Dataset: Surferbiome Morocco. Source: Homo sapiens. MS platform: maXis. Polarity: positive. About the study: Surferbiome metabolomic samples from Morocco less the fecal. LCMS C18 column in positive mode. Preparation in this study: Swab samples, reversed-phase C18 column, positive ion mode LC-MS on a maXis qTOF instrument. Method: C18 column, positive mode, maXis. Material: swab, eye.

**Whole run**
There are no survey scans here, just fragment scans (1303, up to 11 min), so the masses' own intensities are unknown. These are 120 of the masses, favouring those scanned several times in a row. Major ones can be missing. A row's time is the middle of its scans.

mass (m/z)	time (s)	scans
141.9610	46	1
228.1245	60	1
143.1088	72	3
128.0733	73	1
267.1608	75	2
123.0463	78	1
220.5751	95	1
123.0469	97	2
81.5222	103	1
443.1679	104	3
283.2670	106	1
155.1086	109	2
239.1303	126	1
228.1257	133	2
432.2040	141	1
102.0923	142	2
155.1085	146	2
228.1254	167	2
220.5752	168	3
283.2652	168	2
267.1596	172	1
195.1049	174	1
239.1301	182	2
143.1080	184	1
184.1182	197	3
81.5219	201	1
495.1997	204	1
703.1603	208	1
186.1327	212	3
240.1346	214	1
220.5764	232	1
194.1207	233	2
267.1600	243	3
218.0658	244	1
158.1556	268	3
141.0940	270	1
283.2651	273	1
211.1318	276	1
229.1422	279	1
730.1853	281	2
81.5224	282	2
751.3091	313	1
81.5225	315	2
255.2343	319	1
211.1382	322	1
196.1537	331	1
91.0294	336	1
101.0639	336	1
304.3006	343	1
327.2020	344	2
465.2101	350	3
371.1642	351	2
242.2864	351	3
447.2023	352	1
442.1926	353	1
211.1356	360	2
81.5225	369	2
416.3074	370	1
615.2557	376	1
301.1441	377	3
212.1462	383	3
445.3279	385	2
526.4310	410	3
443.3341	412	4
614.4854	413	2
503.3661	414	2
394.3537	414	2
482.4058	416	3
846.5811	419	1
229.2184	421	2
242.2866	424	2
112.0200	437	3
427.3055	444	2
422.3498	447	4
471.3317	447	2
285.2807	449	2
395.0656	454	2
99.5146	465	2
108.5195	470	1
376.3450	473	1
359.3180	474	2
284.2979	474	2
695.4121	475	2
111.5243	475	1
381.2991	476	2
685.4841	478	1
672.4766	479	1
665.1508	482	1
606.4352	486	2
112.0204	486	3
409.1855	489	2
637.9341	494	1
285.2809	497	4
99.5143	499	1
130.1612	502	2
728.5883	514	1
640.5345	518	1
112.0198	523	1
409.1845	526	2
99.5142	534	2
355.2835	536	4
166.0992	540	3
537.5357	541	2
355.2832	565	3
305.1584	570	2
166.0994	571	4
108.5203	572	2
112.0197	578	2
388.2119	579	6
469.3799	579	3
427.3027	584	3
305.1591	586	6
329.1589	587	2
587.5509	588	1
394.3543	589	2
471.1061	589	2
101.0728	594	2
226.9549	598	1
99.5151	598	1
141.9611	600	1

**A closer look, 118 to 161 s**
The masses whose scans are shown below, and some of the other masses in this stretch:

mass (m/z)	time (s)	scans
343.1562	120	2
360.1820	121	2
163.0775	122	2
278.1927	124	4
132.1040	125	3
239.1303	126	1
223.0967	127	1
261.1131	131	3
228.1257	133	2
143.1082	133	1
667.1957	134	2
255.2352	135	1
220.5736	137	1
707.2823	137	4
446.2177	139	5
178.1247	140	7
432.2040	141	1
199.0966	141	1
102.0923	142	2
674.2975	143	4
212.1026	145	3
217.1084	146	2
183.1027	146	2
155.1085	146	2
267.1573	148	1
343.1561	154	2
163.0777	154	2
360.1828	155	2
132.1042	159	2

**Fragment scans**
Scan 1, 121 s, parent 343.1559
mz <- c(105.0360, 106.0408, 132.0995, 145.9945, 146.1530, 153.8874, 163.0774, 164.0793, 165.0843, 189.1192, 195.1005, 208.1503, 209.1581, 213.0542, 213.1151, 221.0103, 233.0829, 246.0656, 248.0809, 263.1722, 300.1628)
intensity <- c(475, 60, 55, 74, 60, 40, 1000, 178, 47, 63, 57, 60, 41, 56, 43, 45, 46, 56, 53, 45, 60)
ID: [M+H]+ of C20H22O5; a weak lead is Di(propylene glycol) dibenzoate, CC(COCC(C)OC(=O)c1ccccc1)OC(=O)c1ccccc1 or something close to it. A better scan would help confirm this.
Ranked candidates for C20H22O5 [M+H]+: 0.39 Di(propylene glycol) dibenzoate, CC(COCC(C)OC(=O)c1ccccc1)OC(=O)c1ccccc1 | 0.05 3-(3-benzoyloxypropoxy)propyl benzoate, O=C(OCCCOCCCOC(=O)c1ccccc1)c1ccccc1 | 0.05 2-(2-benzoyloxypropoxy)propyl benzoate, CC(COC(=O)c1ccccc1)OCC(C)OC(=O)c1ccccc1 | 0.51 something else
Fragment ions: m/z 105.0360 C7H5O+ | m/z 163.0774 C10H11O2+ (loss of C10H12O3) | m/z 213.0542 C13H9O3+ (loss of C7H14O2) | m/z 213.1151 C11H17O4+ (loss of C9H6O) | m/z 233.0829 C13H13O4+ (loss of C7H10O)

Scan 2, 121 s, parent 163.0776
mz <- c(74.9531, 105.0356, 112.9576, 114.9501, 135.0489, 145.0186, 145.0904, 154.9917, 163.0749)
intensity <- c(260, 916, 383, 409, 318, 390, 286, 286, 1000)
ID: Tentative composition C10H11O2+. A better scan would help confirm this. Much of the strong signal is not assigned to this ion.

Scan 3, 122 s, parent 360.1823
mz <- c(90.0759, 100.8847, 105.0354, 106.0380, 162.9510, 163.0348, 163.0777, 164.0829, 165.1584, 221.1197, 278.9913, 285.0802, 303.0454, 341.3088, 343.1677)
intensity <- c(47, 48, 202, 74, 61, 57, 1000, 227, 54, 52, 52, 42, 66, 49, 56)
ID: Tentative composition C20H26NO5+. A better scan would help confirm this.
Fragment ions: m/z 105.0354 C7H5O+ | m/z 163.0777 C10H11O2+ (loss of C10H15NO3) | m/z 221.1197 C13H17O3+ (loss of C7H9NO2)

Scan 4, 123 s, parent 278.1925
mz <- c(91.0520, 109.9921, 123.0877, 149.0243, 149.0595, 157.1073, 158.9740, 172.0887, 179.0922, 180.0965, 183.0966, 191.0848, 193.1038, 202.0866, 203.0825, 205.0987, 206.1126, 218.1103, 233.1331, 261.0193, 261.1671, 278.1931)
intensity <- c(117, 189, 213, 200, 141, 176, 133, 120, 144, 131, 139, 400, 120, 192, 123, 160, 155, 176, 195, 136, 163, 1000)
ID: Tentative composition C20H24N+.

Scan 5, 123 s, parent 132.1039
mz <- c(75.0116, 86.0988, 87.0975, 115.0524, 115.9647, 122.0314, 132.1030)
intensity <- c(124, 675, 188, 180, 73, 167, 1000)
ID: Ion C6H14NO2+, likely [M+H]+ of C6H13NO2; structure open.

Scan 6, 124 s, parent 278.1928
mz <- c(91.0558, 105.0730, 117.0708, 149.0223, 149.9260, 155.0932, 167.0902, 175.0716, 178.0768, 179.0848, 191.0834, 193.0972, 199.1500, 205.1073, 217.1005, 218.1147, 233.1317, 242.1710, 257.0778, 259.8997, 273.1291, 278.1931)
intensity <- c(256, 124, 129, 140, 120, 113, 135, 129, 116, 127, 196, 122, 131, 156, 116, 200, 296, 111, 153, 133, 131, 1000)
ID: Composition C20H24N+; not identified further.

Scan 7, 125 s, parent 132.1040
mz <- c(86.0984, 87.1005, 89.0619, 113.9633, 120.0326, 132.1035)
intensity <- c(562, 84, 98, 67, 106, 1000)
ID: Ion C6H14NO2+, likely [M+H]+ of C6H13NO2; structure open.
Ranked candidates for C6H13NO2 [M+H]+: 0.26 Leucine, CC(C)CC(N)C(=O)O | 0.03 Isoleucine, CCC(C)C(N)C(=O)O | 0.71 something else
Fragment ions: m/z 86.0984 C5H12N+ (loss of CH2O2) | m/z 89.0619 C4H9O2+ (loss of C2H5N) | m/z 132.1035 precursor

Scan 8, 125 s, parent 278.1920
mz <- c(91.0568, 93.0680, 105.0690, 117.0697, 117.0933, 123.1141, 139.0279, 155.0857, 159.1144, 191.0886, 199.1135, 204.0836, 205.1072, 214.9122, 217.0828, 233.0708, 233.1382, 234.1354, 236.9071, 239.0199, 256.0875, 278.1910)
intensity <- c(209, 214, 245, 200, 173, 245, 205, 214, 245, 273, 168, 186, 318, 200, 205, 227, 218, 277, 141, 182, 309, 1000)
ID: Tentative composition C20H24N+. Much of the strong signal is not assigned to this ion.

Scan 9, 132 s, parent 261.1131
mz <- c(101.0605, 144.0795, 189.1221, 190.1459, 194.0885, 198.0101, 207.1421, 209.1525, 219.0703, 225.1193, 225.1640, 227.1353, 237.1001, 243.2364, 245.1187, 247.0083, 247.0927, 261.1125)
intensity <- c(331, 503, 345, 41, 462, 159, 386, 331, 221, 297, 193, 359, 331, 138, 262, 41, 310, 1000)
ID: Tentative composition C13H18NaO4+. Another ion of the same compound would help confirm this. Much of the strong signal is not assigned to this ion.

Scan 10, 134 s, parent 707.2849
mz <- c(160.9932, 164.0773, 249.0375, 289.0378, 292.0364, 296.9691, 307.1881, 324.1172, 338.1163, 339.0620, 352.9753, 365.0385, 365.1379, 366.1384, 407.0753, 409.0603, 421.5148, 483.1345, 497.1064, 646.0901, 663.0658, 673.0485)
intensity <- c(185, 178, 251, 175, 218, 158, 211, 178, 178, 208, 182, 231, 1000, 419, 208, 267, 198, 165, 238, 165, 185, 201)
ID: Tentative composition C40H44NaO10+. Another ion of the same compound would help confirm this.
Fragment ions: m/z 289.0378 C14H9O7+ | m/z 307.1881 C16H28NaO4+

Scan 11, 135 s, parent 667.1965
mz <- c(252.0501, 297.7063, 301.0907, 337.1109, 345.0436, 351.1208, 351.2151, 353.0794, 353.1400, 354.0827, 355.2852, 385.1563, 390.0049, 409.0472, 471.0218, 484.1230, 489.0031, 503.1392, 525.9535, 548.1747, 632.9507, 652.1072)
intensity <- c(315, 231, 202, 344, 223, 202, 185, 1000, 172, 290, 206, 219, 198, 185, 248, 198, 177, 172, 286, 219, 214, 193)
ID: Formula candidates: C24H35N4O18+, score 0.13.

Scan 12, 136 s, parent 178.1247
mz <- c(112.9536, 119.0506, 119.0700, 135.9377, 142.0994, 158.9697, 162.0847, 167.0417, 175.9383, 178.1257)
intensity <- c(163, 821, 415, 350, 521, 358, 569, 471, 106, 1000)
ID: Mass differences fit C3H9N to 119.0506.

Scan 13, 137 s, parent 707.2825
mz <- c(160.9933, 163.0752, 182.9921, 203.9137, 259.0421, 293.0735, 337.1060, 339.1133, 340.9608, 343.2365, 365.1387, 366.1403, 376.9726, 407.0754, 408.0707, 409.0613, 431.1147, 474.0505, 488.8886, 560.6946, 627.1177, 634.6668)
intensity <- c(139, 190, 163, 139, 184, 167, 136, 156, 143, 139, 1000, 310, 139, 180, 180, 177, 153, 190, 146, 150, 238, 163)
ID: Tentative composition C40H44NaO10+. Another ion of the same compound would help confirm this.
Fragment ions: m/z 339.1133 C16H19O8+ | m/z 409.0613 C21H13O9+

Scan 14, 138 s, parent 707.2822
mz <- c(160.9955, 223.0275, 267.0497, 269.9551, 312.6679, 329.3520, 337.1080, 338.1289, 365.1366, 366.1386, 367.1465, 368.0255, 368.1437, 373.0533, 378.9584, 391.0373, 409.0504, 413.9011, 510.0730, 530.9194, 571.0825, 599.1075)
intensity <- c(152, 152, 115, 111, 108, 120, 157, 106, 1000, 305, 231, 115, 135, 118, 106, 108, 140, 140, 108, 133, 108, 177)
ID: Tentative composition C40H44NaO10+. Another ion of the same compound would help confirm this.
Fragment ions: m/z 223.0275 C10H7O6+

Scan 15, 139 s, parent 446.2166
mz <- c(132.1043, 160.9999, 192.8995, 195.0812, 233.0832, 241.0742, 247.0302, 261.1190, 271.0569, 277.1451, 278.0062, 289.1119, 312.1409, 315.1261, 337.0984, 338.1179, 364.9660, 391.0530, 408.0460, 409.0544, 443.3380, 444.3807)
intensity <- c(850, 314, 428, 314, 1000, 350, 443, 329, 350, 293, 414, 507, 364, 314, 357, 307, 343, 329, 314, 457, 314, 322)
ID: Small ions: 132.1043 C6H14NO2+.

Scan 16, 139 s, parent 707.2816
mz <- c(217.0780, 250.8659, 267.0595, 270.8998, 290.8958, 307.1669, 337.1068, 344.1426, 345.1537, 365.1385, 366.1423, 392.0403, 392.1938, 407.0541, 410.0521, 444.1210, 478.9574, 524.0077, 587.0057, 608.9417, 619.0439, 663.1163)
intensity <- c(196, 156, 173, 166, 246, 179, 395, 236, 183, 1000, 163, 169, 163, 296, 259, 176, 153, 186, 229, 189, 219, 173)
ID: Tentative composition C40H44NaO10+. Another ion of the same compound would help confirm this.

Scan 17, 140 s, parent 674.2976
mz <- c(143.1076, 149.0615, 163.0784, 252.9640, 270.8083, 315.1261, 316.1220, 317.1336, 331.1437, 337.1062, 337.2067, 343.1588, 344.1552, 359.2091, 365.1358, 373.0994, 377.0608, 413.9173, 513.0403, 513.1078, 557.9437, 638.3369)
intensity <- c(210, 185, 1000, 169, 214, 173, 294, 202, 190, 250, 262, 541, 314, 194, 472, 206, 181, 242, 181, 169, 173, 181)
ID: Formula candidates: C31H49NO13P+, score 0.20.

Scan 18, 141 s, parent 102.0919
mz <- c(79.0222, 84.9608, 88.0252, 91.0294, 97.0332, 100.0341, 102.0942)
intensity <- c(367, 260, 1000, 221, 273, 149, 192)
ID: Tentative composition C5H12NO+. The call may need more than this one scan. Much of the strong signal is not assigned to this ion.

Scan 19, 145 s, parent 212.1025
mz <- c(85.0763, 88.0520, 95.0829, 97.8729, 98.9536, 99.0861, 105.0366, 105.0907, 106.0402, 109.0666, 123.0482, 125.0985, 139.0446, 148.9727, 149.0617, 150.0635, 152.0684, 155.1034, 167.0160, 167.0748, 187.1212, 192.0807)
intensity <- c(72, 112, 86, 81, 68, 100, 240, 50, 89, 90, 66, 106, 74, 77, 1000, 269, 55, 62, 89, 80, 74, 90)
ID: Small ions: 105.0907 C5H13O2+, 85.0763 C4H9N2+.

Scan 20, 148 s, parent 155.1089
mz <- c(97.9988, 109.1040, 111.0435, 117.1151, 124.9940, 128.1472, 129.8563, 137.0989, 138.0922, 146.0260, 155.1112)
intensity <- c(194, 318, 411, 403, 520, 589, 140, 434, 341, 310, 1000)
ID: Mass differences fit H2O to 137.0989, CH2O2 to 109.1040. Small ions: 137.0989 C9H13O+.

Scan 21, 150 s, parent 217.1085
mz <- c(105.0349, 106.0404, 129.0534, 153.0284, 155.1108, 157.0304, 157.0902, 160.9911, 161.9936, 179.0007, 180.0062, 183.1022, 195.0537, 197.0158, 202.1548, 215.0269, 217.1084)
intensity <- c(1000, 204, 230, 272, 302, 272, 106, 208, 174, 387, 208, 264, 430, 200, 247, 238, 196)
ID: Tentative composition C10H17O5+. Another ion of the same compound would help confirm this. Much of the strong signal is not assigned to this ion.

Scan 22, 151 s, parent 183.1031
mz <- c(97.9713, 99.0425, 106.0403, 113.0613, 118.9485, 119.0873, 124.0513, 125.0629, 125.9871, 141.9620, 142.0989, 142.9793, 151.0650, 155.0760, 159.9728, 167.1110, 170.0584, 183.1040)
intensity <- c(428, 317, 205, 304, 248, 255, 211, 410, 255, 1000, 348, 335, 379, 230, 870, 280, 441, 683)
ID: Composition C10H15O3+; not identified further. A better scan would help confirm this. Much of the strong signal is not assigned to this ion.

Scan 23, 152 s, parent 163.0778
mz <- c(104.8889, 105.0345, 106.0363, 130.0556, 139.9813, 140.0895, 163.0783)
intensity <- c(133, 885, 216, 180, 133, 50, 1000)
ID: Tentative composition C10H11O2+. A better scan would help confirm this.
Ranked candidates for C10H10O2 [M+H]+: 0.09 1-methoxy-3-methylidene-1H-2-benzofuran, C=C1OC(OC)c2ccccc21 | 0.04 1-(7-methoxycyclohepta-1,3,4,6-tetraen-1-yl)ethanone, COC1=CC=C=CC=C1C(C)=O | 0.04 Allyl benzoate, C=CCOC(=O)c1ccccc1 | 0.83 something else
Fragment ions: m/z 105.0345 C7H5O+ (loss of C3H6O) | m/z 163.0783 precursor

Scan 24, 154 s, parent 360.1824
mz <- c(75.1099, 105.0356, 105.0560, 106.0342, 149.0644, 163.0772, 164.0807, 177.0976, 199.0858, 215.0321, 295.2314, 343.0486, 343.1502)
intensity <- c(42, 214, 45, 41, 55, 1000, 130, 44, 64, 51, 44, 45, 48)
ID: Composition C20H26NO5+; not identified further. A better scan would help confirm this.
Fragment ions: m/z 105.0356 C7H5O+ | m/z 105.0560 C4H9O3+ | m/z 163.0772 C10H11O2+ (loss of C10H15NO3)

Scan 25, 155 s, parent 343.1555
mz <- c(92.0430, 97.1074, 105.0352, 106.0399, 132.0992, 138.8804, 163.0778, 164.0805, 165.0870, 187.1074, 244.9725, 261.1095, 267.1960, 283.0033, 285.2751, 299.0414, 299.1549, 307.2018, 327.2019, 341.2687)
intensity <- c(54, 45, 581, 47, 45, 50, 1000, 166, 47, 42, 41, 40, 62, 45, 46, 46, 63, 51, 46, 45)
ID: [M+H]+ of C20H22O5; best candidate, uncertain: Di(propylene glycol) dibenzoate, CC(COCC(C)OC(=O)c1ccccc1)OC(=O)c1ccccc1. A better scan would help confirm this.
Ranked candidates for C20H22O5 [M+H]+: 0.56 Di(propylene glycol) dibenzoate, CC(COCC(C)OC(=O)c1ccccc1)OC(=O)c1ccccc1 | 0.07 2-(2-benzoyloxypropoxy)propyl benzoate, CC(COC(=O)c1ccccc1)OCC(C)OC(=O)c1ccccc1 | 0.06 3-(3-benzoyloxypropoxy)propyl benzoate, O=C(OCCCOCCCOC(=O)c1ccccc1)c1ccccc1 | 0.31 something else
Fragment ions: m/z 105.0352 C7H5O+ | m/z 163.0778 C10H11O2+ (loss of C10H12O3)

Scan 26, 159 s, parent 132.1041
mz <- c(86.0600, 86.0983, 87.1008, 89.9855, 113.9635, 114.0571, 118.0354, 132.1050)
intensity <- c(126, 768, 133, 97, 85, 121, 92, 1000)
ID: Mass differences fit CH2O2 to 86.0983. Small ions: 86.0983 C5H12N+. Formula candidates: C6H14NO2+, score 0.24.

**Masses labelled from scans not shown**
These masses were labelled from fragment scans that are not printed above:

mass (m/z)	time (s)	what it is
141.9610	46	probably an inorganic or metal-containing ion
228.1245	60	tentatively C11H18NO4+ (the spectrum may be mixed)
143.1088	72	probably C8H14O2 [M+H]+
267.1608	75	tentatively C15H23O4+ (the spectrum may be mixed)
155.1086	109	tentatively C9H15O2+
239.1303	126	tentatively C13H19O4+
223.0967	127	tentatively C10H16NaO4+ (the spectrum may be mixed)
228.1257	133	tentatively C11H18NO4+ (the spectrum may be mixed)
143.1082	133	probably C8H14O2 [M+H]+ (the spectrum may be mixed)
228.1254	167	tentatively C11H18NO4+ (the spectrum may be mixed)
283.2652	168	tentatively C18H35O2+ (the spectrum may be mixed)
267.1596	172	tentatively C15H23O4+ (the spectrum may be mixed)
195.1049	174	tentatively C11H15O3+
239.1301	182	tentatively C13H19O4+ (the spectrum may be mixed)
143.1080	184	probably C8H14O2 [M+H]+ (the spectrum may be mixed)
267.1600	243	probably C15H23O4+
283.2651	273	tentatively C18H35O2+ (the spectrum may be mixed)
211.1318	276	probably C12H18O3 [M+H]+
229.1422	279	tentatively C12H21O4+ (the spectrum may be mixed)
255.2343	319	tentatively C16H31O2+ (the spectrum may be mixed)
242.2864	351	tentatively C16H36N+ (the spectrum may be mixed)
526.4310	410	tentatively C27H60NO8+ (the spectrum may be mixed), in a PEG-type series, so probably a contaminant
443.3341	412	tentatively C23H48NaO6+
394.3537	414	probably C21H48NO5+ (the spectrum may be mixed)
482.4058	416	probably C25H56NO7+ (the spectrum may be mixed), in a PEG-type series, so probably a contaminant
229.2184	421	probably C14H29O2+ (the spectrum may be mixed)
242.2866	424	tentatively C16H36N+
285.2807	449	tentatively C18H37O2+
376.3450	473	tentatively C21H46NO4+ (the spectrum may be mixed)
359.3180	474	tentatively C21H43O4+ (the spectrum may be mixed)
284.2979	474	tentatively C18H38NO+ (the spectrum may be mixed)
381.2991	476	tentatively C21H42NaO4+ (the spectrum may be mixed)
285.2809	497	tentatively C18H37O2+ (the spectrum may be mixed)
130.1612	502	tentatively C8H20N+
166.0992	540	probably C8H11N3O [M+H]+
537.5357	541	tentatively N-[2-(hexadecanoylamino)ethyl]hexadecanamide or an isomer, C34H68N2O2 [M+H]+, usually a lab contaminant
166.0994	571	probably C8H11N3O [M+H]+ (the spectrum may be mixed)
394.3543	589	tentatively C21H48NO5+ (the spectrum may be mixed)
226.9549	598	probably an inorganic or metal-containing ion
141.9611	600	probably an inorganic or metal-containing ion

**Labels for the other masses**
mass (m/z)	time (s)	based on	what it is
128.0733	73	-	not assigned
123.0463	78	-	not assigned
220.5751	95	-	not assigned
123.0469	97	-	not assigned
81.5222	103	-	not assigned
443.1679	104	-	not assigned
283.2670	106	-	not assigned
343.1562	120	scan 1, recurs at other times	tentatively Di(propylene glycol) dibenzoate or an isomer, C20H22O5 [M+H]+, usually a lab contaminant (perhaps background, or a peak's tail)
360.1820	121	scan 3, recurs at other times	tentatively C20H26NO5+ (perhaps background, or a peak's tail)
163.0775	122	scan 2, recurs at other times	tentatively C10H11O2+ (the spectrum may be mixed) (perhaps background, or a peak's tail)
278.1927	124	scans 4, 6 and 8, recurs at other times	tentatively C20H24N+ (perhaps background, or a peak's tail)
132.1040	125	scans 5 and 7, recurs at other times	probably C6H13NO2 [M+H]+ (perhaps background, or a peak's tail)
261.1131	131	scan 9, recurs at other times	tentatively C13H18NaO4+ (the spectrum may be mixed) (perhaps background, or a peak's tail)
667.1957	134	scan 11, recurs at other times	not assigned (perhaps background, or a peak's tail)
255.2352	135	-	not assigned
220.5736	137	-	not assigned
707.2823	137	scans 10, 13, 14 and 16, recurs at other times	tentatively C40H44NaO10+ (perhaps background, or a peak's tail)
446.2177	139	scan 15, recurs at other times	not assigned (perhaps background, or a peak's tail)
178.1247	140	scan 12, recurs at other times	not assigned (perhaps background, or a peak's tail)
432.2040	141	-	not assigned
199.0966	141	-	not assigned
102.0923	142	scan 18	tentatively C5H12NO+ (the spectrum may be mixed)
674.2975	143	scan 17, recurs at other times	not assigned (perhaps background, or a peak's tail)
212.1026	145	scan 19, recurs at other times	not assigned (perhaps background, or a peak's tail)
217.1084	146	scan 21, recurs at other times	tentatively C10H17O5+ (the spectrum may be mixed) (perhaps background, or a peak's tail)
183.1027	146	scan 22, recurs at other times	probably C10H15O3+ (the spectrum may be mixed) (perhaps background, or a peak's tail)
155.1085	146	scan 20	not assigned
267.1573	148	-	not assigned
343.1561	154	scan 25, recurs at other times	tentatively Di(propylene glycol) dibenzoate, C20H22O5 [M+H]+, usually a lab contaminant (perhaps background, or a peak's tail)
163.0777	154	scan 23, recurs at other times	tentatively C10H11O2+ (perhaps background, or a peak's tail)
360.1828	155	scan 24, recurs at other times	probably C20H26NO5+ (perhaps background, or a peak's tail)
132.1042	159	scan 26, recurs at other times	not assigned (perhaps background, or a peak's tail)
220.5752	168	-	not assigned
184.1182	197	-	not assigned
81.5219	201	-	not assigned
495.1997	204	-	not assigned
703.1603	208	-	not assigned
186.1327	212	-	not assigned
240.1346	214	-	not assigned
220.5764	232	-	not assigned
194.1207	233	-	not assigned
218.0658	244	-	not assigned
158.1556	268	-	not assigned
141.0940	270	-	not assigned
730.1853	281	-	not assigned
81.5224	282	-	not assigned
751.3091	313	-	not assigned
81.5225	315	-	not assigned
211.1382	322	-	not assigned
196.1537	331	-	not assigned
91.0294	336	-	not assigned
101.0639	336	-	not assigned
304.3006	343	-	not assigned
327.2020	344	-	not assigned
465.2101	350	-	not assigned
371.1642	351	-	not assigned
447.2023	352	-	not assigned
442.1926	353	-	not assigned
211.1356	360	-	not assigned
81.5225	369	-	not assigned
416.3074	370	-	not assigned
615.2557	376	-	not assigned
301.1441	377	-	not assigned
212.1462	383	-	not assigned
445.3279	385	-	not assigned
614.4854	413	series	likely a PEG-type polymer or detergent, in a series with steps of C2H4O
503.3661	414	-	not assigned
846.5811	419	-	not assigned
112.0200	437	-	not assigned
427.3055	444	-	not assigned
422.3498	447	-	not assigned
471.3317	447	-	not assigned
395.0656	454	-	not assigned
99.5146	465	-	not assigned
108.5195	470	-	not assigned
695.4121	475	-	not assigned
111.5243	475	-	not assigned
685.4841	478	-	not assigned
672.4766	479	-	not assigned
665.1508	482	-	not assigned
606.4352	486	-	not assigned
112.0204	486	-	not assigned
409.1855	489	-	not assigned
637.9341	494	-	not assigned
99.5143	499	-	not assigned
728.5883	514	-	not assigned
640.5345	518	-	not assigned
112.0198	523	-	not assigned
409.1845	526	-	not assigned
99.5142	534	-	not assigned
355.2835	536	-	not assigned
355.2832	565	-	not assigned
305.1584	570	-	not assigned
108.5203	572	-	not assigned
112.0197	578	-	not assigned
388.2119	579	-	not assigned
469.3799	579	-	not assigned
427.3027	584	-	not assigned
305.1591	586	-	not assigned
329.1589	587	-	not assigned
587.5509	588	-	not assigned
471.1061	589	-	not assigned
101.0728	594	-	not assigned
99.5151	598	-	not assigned